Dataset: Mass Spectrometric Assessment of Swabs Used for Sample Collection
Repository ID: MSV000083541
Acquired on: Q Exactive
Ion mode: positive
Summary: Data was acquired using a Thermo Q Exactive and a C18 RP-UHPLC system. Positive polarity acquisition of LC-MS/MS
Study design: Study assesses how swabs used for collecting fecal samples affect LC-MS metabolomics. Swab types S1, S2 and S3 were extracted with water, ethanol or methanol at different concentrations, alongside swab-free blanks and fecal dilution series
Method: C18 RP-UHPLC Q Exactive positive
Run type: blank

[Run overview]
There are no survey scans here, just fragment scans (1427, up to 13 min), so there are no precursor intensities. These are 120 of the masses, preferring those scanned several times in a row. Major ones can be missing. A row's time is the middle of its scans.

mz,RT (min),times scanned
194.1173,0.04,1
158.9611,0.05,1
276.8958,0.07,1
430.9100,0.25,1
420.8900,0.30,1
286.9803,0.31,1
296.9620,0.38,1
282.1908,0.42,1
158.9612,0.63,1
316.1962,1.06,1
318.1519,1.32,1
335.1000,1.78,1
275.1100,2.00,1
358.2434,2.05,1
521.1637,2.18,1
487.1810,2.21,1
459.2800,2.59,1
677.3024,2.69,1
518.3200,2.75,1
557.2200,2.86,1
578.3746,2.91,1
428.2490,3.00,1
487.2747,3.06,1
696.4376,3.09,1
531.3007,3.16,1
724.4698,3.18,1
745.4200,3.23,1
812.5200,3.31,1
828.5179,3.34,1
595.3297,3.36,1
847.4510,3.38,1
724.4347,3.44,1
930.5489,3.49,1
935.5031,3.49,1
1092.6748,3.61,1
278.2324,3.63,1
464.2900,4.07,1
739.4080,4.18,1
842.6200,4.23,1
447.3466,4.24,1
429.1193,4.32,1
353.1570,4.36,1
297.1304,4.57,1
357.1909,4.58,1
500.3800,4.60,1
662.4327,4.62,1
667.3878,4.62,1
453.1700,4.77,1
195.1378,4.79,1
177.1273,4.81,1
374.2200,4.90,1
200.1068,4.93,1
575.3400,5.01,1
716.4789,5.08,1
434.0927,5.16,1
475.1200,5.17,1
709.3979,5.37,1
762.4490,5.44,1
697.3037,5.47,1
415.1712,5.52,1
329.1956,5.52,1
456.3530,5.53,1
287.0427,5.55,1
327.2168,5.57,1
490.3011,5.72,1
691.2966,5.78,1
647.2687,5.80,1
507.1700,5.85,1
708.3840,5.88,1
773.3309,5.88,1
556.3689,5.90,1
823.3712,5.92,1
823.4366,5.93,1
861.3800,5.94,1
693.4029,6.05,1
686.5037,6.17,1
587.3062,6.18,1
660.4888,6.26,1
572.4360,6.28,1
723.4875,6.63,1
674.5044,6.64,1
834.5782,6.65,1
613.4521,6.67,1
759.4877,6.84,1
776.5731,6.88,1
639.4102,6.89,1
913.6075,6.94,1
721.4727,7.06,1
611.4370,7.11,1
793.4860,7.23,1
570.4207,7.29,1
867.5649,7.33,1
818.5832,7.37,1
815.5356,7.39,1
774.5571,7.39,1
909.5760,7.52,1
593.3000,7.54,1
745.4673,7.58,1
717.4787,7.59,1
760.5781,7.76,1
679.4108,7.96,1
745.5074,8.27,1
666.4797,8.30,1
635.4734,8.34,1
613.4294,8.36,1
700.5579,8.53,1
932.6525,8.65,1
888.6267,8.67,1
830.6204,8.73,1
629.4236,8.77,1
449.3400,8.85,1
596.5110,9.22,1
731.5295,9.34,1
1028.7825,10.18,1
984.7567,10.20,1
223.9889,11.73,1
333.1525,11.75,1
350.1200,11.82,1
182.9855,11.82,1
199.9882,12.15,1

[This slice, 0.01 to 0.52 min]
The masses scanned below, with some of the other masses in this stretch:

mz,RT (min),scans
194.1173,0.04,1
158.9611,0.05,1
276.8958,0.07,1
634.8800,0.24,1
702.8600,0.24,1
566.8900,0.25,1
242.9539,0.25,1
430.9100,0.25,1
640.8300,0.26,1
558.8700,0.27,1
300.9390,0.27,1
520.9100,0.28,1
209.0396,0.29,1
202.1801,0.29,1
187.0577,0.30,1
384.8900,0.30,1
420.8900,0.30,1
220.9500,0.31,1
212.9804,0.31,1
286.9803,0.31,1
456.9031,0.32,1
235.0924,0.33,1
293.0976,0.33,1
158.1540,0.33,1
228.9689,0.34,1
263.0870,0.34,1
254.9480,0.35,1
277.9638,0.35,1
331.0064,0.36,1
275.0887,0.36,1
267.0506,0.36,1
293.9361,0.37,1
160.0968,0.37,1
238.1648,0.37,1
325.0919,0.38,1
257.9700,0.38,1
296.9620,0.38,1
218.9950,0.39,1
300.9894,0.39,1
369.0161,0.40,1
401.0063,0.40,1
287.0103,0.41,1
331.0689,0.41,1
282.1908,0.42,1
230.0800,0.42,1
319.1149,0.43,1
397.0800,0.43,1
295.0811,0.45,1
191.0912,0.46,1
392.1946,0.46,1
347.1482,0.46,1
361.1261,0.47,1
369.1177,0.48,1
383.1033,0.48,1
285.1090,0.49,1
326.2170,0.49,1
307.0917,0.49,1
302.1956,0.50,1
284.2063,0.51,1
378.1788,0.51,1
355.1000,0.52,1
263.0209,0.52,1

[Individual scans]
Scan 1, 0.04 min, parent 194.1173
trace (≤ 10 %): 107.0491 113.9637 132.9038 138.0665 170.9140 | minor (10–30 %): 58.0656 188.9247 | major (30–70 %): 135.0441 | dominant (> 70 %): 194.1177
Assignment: [M]+ of C11H16NO2; a weak lead is (4-carboxyphenyl)methyl-trimethylazanium, C[N+](C)(C)Cc1ccc(C(=O)O)cc1 or something close to it.
Annotated peaks: 194.1177 precursor | 135.0441 C8H7O2+ (C3H9N lost) | 58.0656 C3H8N+
Ranked candidates for C11H16NO2 [M]+: (4-carboxyphenyl)methyl-trimethylazanium, C[N+](C)(C)Cc1ccc(C(=O)O)cc1, p=0.39 | (3-carboxyphenyl)methyl-trimethylazanium, C[N+](C)(C)Cc1cccc(C(=O)O)c1, p=0.03 | not listed, p=0.58

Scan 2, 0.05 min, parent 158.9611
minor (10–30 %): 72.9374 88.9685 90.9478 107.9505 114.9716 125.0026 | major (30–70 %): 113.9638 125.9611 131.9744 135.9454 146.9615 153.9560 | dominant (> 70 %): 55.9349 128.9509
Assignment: Reads as inorganic or metal-containing ion.

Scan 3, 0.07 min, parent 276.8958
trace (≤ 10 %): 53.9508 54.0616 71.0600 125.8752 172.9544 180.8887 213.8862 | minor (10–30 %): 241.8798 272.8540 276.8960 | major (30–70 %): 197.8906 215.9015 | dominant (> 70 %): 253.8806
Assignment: Reads as inorganic or metal-containing ion.

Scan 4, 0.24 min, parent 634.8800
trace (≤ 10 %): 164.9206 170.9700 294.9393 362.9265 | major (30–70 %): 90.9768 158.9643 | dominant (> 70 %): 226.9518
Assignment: Reads as salt cluster ion.

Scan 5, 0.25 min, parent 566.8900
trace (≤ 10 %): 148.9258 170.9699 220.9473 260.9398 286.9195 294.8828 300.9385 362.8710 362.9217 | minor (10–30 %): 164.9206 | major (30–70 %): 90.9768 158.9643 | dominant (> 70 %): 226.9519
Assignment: Reads as salt cluster ion.

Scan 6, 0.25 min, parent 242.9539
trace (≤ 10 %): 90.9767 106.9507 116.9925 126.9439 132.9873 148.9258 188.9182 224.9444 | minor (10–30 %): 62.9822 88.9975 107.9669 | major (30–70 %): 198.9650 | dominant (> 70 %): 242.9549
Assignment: Reads as inorganic or metal-containing ion.

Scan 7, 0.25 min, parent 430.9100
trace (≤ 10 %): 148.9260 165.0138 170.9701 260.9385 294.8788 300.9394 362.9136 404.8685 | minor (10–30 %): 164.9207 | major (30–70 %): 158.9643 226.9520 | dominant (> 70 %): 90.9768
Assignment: Reads as salt cluster ion.

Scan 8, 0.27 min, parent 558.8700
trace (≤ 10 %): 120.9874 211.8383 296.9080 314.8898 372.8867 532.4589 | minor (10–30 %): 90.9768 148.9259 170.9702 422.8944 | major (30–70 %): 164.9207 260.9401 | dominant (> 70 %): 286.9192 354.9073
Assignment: Reads as inorganic or metal-containing ion.

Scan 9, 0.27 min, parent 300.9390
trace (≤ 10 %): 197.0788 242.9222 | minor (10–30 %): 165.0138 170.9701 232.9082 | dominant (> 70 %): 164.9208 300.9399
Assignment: Reads as inorganic or metal-containing ion.

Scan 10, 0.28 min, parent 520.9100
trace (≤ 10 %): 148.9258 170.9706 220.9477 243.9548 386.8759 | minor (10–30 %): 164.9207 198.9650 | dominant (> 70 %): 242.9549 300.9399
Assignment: Reads as inorganic or metal-containing ion.

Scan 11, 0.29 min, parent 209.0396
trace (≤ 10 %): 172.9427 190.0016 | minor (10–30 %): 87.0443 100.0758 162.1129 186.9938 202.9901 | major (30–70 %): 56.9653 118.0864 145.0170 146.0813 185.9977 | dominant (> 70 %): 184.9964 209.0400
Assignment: No formula scored well. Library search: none.

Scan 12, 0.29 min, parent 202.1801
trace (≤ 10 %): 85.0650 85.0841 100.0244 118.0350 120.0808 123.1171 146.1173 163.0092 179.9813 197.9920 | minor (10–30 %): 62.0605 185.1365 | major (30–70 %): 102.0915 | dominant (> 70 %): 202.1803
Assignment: [M+H]+ of C11H23NO2; a weak lead is 4-Hydroxy-1-(2-hydroxyethyl)-2,2,6,6-tetramethylpiperidine, CC1(C)CC(O)CC(C)(C)N1CCO or something close to it. A better scan would help confirm this.
Annotated peaks: 202.1803 precursor | 146.1173 C7H16NO2+ (C4H8 lost) | 123.1171 C9H15+ | 102.0915 C5H12NO+ | 85.0650 C5H9O+ | 62.0605 C2H8NO+
Ranked candidates for C11H23NO2 [M+H]+: 4-Hydroxy-1-(2-hydroxyethyl)-2,2,6,6-tetramethylpiperidine, CC1(C)CC(O)CC(C)(C)N1CCO, p=0.43 | 1-hydroxy-2,2,6-trimethyl-6-propylpiperidin-4-ol, CCCC1(C)CC(O)CC(C)(C)N1O, p=0.06 | 1-(2-hydroxyethyl)-2,2,5,5-tetramethylpiperidin-4-ol, CC1(C)CN(CCO)C(C)(C)CC1O, p=0.05 | 2,2-diethyl-1-hydroxy-6,6-dimethylpiperidin-4-ol, CCC1(CC)CC(O)CC(C)(C)N1O, p=0.03 | not listed, p=0.43

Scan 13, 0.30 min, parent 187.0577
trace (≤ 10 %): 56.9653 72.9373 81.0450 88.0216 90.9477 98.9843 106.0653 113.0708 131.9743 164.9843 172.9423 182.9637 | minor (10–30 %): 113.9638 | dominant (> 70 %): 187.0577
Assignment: Small ions: 113.0708 C5H9N2O+, 81.0450 C4H5N2+. No formula scored well. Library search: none.

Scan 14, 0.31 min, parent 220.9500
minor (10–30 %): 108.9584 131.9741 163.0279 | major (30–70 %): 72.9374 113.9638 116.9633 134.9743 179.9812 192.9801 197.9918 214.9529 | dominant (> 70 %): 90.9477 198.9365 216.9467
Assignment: No formula scored well. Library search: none.

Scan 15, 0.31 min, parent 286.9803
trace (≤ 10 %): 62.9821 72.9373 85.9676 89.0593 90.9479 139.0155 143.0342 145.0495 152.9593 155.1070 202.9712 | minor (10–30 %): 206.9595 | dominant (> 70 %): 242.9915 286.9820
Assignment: Precursor loses CO2 to 242.9915. No formula scored well. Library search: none.

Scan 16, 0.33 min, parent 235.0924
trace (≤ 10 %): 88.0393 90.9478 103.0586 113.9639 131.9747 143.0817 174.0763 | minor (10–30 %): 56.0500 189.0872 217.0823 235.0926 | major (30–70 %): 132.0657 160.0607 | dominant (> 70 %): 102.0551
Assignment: Likely Ethylenediaminetriacetic acid, O=C(O)CNCCN(CC(=O)O)CC(=O)O (C8H14N2O6, [M+H]+). Class: Carboxylic acids and derivatives.
Annotated peaks: 235.0926 precursor | 217.0823 C8H13N2O5+ (H2O lost) | 189.0872 C7H13N2O4+ (CH2O2 lost) | 174.0763 C7H12NO4+ (CH3NO2 lost) | 160.0607 C6H10NO4+ (*CCN(CC(=O)O)CC(=O)O) | 143.0817 C6H11N2O2+ (C2H4O4 lost) | 132.0657 C5H10NO3+ | 102.0551 C4H8NO2+ (*CCNCC(=O)O) | 56.0500 C3H6N+
Ranked candidates for C8H14N2O6 [M+H]+: Ethylenediaminetriacetic acid, O=C(O)CNCCN(CC(=O)O)CC(=O)O, p=0.71 | not listed, p=0.29

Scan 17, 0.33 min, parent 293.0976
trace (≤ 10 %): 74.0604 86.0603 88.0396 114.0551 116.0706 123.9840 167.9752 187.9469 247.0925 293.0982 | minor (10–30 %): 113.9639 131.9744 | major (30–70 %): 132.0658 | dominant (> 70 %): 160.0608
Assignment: [M+H]+ of C10H16N2O8: EDTA, O=C(O)CN(CCN(CC(=O)O)CC(=O)O)CC(=O)O. Class: Carboxylic acids and derivatives.
Annotated peaks: 293.0982 precursor | 160.0608 C6H10NO4+ (*CCN(CC(=O)O)CC(=O)O) | 132.0658 C5H10NO3+ | 114.0551 C5H8NO2+ | 88.0396 C3H6NO2+ | 86.0603 C4H8NO+
Ranked candidates for C10H16N2O8 [M+H]+: EDTA, O=C(O)CN(CCN(CC(=O)O)CC(=O)O)CC(=O)O, p=0.90 | not listed, p=0.10

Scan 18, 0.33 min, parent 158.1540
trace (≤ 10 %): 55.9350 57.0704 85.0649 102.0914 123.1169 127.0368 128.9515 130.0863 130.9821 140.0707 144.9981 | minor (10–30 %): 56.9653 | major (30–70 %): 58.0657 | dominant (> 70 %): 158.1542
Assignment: C9H20NO+; most likely C9H19NO as [M+H]+. No structure assigned. Class: Piperidines.
Annotated peaks: 158.1542 precursor | 123.1169 C9H15+ (H2O + NH3 lost) | 102.0914 C5H12NO+ (C4H8 lost) | 85.0649 C5H9O+ (C4H11N lost) | 58.0657 C3H8N+ | 57.0704 C4H9+
Ranked candidates for C9H19NO [M+H]+: 2,2,6,6-Tetramethyl-4-piperidinol, CC1(C)CC(O)CC(C)(C)N1, p=0.38 | not listed, p=0.62

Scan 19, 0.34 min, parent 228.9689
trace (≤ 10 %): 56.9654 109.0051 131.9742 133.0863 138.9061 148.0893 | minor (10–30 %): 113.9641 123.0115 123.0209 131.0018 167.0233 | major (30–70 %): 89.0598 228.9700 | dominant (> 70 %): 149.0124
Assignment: Reads as metal adduct ion.

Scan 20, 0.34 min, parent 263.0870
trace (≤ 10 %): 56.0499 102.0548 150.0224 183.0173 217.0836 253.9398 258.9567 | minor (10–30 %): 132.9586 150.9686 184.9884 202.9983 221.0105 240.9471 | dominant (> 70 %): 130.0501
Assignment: Best ion formula, uncertain: C9H15N2O7+.
Annotated peaks: 130.0501 C5H8NO3+
Ranked candidates for C9H14N2O7 [M+H]+: Glutamylaspartate, NC(CCC(=O)NC(CC(=O)O)C(=O)O)C(=O)O, p=0.30 | not listed, p=0.70

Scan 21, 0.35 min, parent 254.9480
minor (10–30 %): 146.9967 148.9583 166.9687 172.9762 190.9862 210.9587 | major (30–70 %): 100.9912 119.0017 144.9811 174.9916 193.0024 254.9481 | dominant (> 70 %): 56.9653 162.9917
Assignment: Reads as calcium adduct ion (CaC4H7O8S+).

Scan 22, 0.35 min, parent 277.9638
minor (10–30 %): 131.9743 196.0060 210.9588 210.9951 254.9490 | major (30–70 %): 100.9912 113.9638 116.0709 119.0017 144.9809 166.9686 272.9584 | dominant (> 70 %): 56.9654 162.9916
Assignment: No formula scored well. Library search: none.

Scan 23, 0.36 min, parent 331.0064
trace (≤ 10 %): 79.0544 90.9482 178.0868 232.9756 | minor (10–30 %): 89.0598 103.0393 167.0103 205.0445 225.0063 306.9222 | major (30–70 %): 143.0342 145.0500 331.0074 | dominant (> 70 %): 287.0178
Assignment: Precursor loses CO2 to 287.0178. Small ions: 103.0393 C4H7O3+, 89.0598 C4H9O2+, 79.0544 C6H7+. No formula scored well. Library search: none.

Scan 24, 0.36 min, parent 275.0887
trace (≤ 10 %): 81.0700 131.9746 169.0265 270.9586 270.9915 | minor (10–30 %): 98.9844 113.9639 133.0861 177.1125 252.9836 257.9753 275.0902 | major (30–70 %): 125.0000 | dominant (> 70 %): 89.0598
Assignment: C8H20O8P+; most likely C8H19O8P as [M+H]+. No structure assigned.
Annotated peaks: 275.0902 precursor | 169.0265 C4H10O5P+ | 125.0000 C2H6O4P+ | 98.9844 H4O4P+ | 89.0598 C4H9O2+ | 81.0700 C6H9+
Ranked candidates for C8H19O8P [M+H]+: O=P(O)(O)OCCOCCOCCOCCO (in silico), p=0.17 | not listed, p=0.83

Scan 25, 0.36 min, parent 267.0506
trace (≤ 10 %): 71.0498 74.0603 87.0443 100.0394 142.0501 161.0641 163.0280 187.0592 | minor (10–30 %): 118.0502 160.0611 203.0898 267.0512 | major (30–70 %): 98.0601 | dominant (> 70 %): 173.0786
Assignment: Small ions: 118.0502 C4H8NO3+, 87.0443 C4H7O2+. No formula scored well. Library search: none.

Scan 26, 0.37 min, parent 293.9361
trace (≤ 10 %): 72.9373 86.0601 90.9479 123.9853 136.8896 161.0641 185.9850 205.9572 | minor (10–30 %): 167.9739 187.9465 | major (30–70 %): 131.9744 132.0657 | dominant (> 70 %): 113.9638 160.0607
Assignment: Small ions: 86.0601 C4H8NO+. No formula scored well. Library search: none.

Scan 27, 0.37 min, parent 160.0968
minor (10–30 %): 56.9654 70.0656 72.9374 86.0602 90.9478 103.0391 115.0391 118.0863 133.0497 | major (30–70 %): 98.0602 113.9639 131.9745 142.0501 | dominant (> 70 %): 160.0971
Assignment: C7H14NO3+; most likely C7H13NO3 as [M+H]+. No structure assigned.

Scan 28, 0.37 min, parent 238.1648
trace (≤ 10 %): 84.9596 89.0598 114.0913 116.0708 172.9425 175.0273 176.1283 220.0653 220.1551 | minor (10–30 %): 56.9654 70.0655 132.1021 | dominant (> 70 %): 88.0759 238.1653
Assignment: C10H24NO5+; most likely C10H23NO5 as [M+H]+. No structure assigned.
Annotated peaks: 238.1653 precursor | 176.1283 C8H18NO3+ (C2H6O2 lost) | 132.1021 C6H14NO2+ | 116.0708 C5H10NO2+ | 88.0759 C4H10NO+ | 70.0655 C4H8N+
Ranked candidates for C10H23NO5 [M+H]+: OCCNCCOCCOCCOCCO, p=0.22 | OCCOCCOCCN(CCO)CCO, p=0.06 | not listed, p=0.72

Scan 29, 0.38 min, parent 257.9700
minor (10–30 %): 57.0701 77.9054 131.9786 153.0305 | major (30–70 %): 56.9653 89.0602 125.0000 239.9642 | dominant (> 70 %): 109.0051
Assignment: Small ions: 57.0701 C4H9+. No formula scored well. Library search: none.

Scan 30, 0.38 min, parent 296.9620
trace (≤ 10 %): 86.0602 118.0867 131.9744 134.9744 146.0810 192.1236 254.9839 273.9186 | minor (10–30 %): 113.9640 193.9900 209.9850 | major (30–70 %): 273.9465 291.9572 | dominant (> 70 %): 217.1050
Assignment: Small ions: 86.0602 C4H8NO+. No formula scored well. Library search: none.

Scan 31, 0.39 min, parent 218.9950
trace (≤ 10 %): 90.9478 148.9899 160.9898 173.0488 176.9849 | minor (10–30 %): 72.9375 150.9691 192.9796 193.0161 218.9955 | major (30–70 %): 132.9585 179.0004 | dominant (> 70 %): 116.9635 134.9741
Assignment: Reads as inorganic or metal-containing ion.

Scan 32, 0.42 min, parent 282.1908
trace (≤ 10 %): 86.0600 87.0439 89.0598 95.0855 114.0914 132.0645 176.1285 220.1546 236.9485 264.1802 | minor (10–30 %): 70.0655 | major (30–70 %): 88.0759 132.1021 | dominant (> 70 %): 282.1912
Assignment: C12H28NO6+; most likely C12H27NO6 as [M+H]+. No structure assigned.
Annotated peaks: 282.1912 precursor | 264.1802 C12H26NO5+ (H2O lost) | 220.1546 C10H22NO4+ (C2H6O2 lost) | 176.1285 C8H18NO3+ | 132.1021 C6H14NO2+ | 114.0914 C6H12NO+ | 89.0598 C4H9O2+ | 88.0759 C4H10NO+ | 87.0439 C4H7O2+ | 70.0655 C4H8N+
Ranked candidates for C12H27NO6 [M+H]+: OCCOCCOCCOCCN(CCO)CCO, p=0.43 | OCCOCCNCCOCCOCCOCCO, p=0.10 | OCCNCCOCCOCCOCCOCCO, p=0.04 | 2-[2-[bis[2-(2-hydroxyethoxy)ethyl]amino]ethoxy]ethanol, OCCOCCN(CCOCCO)CCOCCO, p=0.03 | not listed, p=0.40

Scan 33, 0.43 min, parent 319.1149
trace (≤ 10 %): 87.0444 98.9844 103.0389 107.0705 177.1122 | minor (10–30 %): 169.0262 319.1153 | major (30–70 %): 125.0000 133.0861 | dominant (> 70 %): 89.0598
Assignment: C10H24O9P+; most likely C10H23O9P as [M+H]+. No structure assigned. Class: Organic phosphoric acids and derivatives.
Annotated peaks: 319.1153 precursor | 169.0262 C4H10O5P+ | 125.0000 C2H6O4P+ | 98.9844 H4O4P+ | 89.0598 C4H9O2+
Ranked candidates for C10H23O9P [M+H]+: O=P(O)(O)OCCOCCOCCOCCOCCO (in silico), p=0.22 | not listed, p=0.78

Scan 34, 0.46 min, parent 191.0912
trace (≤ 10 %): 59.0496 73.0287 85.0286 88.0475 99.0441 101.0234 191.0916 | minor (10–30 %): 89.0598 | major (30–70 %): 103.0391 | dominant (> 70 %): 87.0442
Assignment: The ion is C8H15O5+.
Annotated peaks: 191.0916 precursor | 103.0391 C4H7O3+ (C4H8O2 lost) | 89.0598 C4H9O2+ | 87.0442 C4H7O2+ | 59.0496 C3H7O+
Ranked candidates for C8H14O5 [M+H]+: 2-(1,3-dioxolan-2-ylmethoxymethyl)-1,3-dioxolane, C1COC(COCC2OCCO2)O1, p=0.16 | 2-[2-[2-(2-hydroxyethoxy)ethenoxy]ethenoxy]ethanol, OCCOC=COC=COCCO, p=0.04 | not listed, p=0.80

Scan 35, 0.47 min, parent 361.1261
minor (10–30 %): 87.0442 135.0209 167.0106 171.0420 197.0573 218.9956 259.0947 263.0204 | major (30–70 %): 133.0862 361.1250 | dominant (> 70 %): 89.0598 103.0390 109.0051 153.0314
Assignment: Small ions: 103.0390 C4H7O3+, 89.0598 C4H9O2+, 87.0442 C4H7O2+. Ranked ion formulas (unconfirmed): C17H22NaO7+ 0.23; C14H26KO8+ 0.12; C13H26ClO9+ 0.10. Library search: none.

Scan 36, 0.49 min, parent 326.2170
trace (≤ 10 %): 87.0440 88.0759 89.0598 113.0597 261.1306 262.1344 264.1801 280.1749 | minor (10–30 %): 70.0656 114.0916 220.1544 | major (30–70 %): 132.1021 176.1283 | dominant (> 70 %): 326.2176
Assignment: C14H32NO7+; most likely C14H31NO7 as [M+H]+. No structure assigned.
Annotated peaks: 326.2176 precursor | 264.1801 C12H26NO5+ (C2H6O2 lost) | 220.1544 C10H22NO4+ | 176.1283 C8H18NO3+ | 132.1021 C6H14NO2+ | 114.0916 C6H12NO+ | 113.0597 C6H9O2+ | 89.0598 C4H9O2+ | 88.0759 C4H10NO+ | 70.0656 C4H8N+
Ranked candidates for C14H31NO7 [M+H]+: OCCOCCNCCOCCOCCOCCOCCO, p=0.21 | 2-[bis[2-[2-(2-hydroxyethoxy)ethoxy]ethyl]amino]ethanol, OCCOCCOCCN(CCO)CCOCCOCCO, p=0.13 | OCCOCCOCCN(CCOCCO)CCOCCO, p=0.10 | OCCOCCOCCNCCOCCOCCOCCO, p=0.09 | not listed, p=0.47

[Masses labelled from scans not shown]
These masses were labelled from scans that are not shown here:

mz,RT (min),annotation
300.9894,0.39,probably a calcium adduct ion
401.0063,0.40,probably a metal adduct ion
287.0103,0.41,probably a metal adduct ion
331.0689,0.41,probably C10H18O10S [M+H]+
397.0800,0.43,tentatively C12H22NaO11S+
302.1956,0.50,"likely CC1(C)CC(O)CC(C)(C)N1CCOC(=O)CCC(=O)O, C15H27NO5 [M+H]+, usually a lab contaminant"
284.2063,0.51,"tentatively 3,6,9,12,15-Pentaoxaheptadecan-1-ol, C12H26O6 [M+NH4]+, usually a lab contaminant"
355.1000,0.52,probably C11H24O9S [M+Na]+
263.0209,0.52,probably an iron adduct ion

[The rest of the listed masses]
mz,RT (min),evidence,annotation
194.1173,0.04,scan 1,"tentatively (4-carboxyphenyl)methyl-trimethylazanium or an isomer, C11H16NO2 [M]+, usually a lab contaminant"
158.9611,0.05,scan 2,probably an inorganic or metal-containing ion
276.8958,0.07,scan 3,probably an inorganic or metal-containing ion
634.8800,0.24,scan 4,probably a salt cluster ion
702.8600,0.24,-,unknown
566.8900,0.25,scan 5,probably a salt cluster ion
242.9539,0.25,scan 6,probably an inorganic or metal-containing ion
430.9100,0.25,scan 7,probably a salt cluster ion
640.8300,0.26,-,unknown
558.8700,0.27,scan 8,probably an inorganic or metal-containing ion
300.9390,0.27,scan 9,probably an inorganic or metal-containing ion
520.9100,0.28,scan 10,probably an inorganic or metal-containing ion
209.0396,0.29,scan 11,unknown
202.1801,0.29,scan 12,"tentatively 4-Hydroxy-1-(2-hydroxyethyl)-2,2,6,6-tetramethylpiperidine or an isomer, C11H23NO2 [M+H]+, usually a lab contaminant"
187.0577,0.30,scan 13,unknown
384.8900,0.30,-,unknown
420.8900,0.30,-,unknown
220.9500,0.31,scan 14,unknown
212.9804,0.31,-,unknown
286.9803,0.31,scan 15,unknown
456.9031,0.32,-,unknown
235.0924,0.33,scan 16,"likely Ethylenediaminetriacetic acid, C8H14N2O6 [M+H]+"
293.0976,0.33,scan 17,"EDTA, C10H16N2O8 [M+H]+, usually a lab contaminant"
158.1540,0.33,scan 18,probably C9H19NO [M+H]+
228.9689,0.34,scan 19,probably a metal adduct ion
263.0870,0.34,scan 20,tentatively C9H15N2O7+
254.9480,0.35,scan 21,probably a calcium adduct ion
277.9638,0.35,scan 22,unknown
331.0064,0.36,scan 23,unknown
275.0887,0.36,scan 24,probably C8H19O8P [M+H]+
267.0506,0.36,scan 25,unknown
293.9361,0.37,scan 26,unknown
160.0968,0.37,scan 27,probably C7H13NO3 [M+H]+
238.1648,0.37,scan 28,probably C10H23NO5 [M+H]+
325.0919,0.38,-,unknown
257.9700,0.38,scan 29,unknown
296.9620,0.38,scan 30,unknown
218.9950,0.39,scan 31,probably an inorganic or metal-containing ion
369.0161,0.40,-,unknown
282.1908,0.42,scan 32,probably C12H27NO6 [M+H]+
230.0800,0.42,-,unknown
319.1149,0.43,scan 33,probably C10H23O9P [M+H]+
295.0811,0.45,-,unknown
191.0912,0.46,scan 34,C8H15O5+
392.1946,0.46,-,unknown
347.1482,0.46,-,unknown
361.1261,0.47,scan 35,unknown
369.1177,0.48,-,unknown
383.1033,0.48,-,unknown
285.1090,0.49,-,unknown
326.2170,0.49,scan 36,probably C14H31NO7 [M+H]+
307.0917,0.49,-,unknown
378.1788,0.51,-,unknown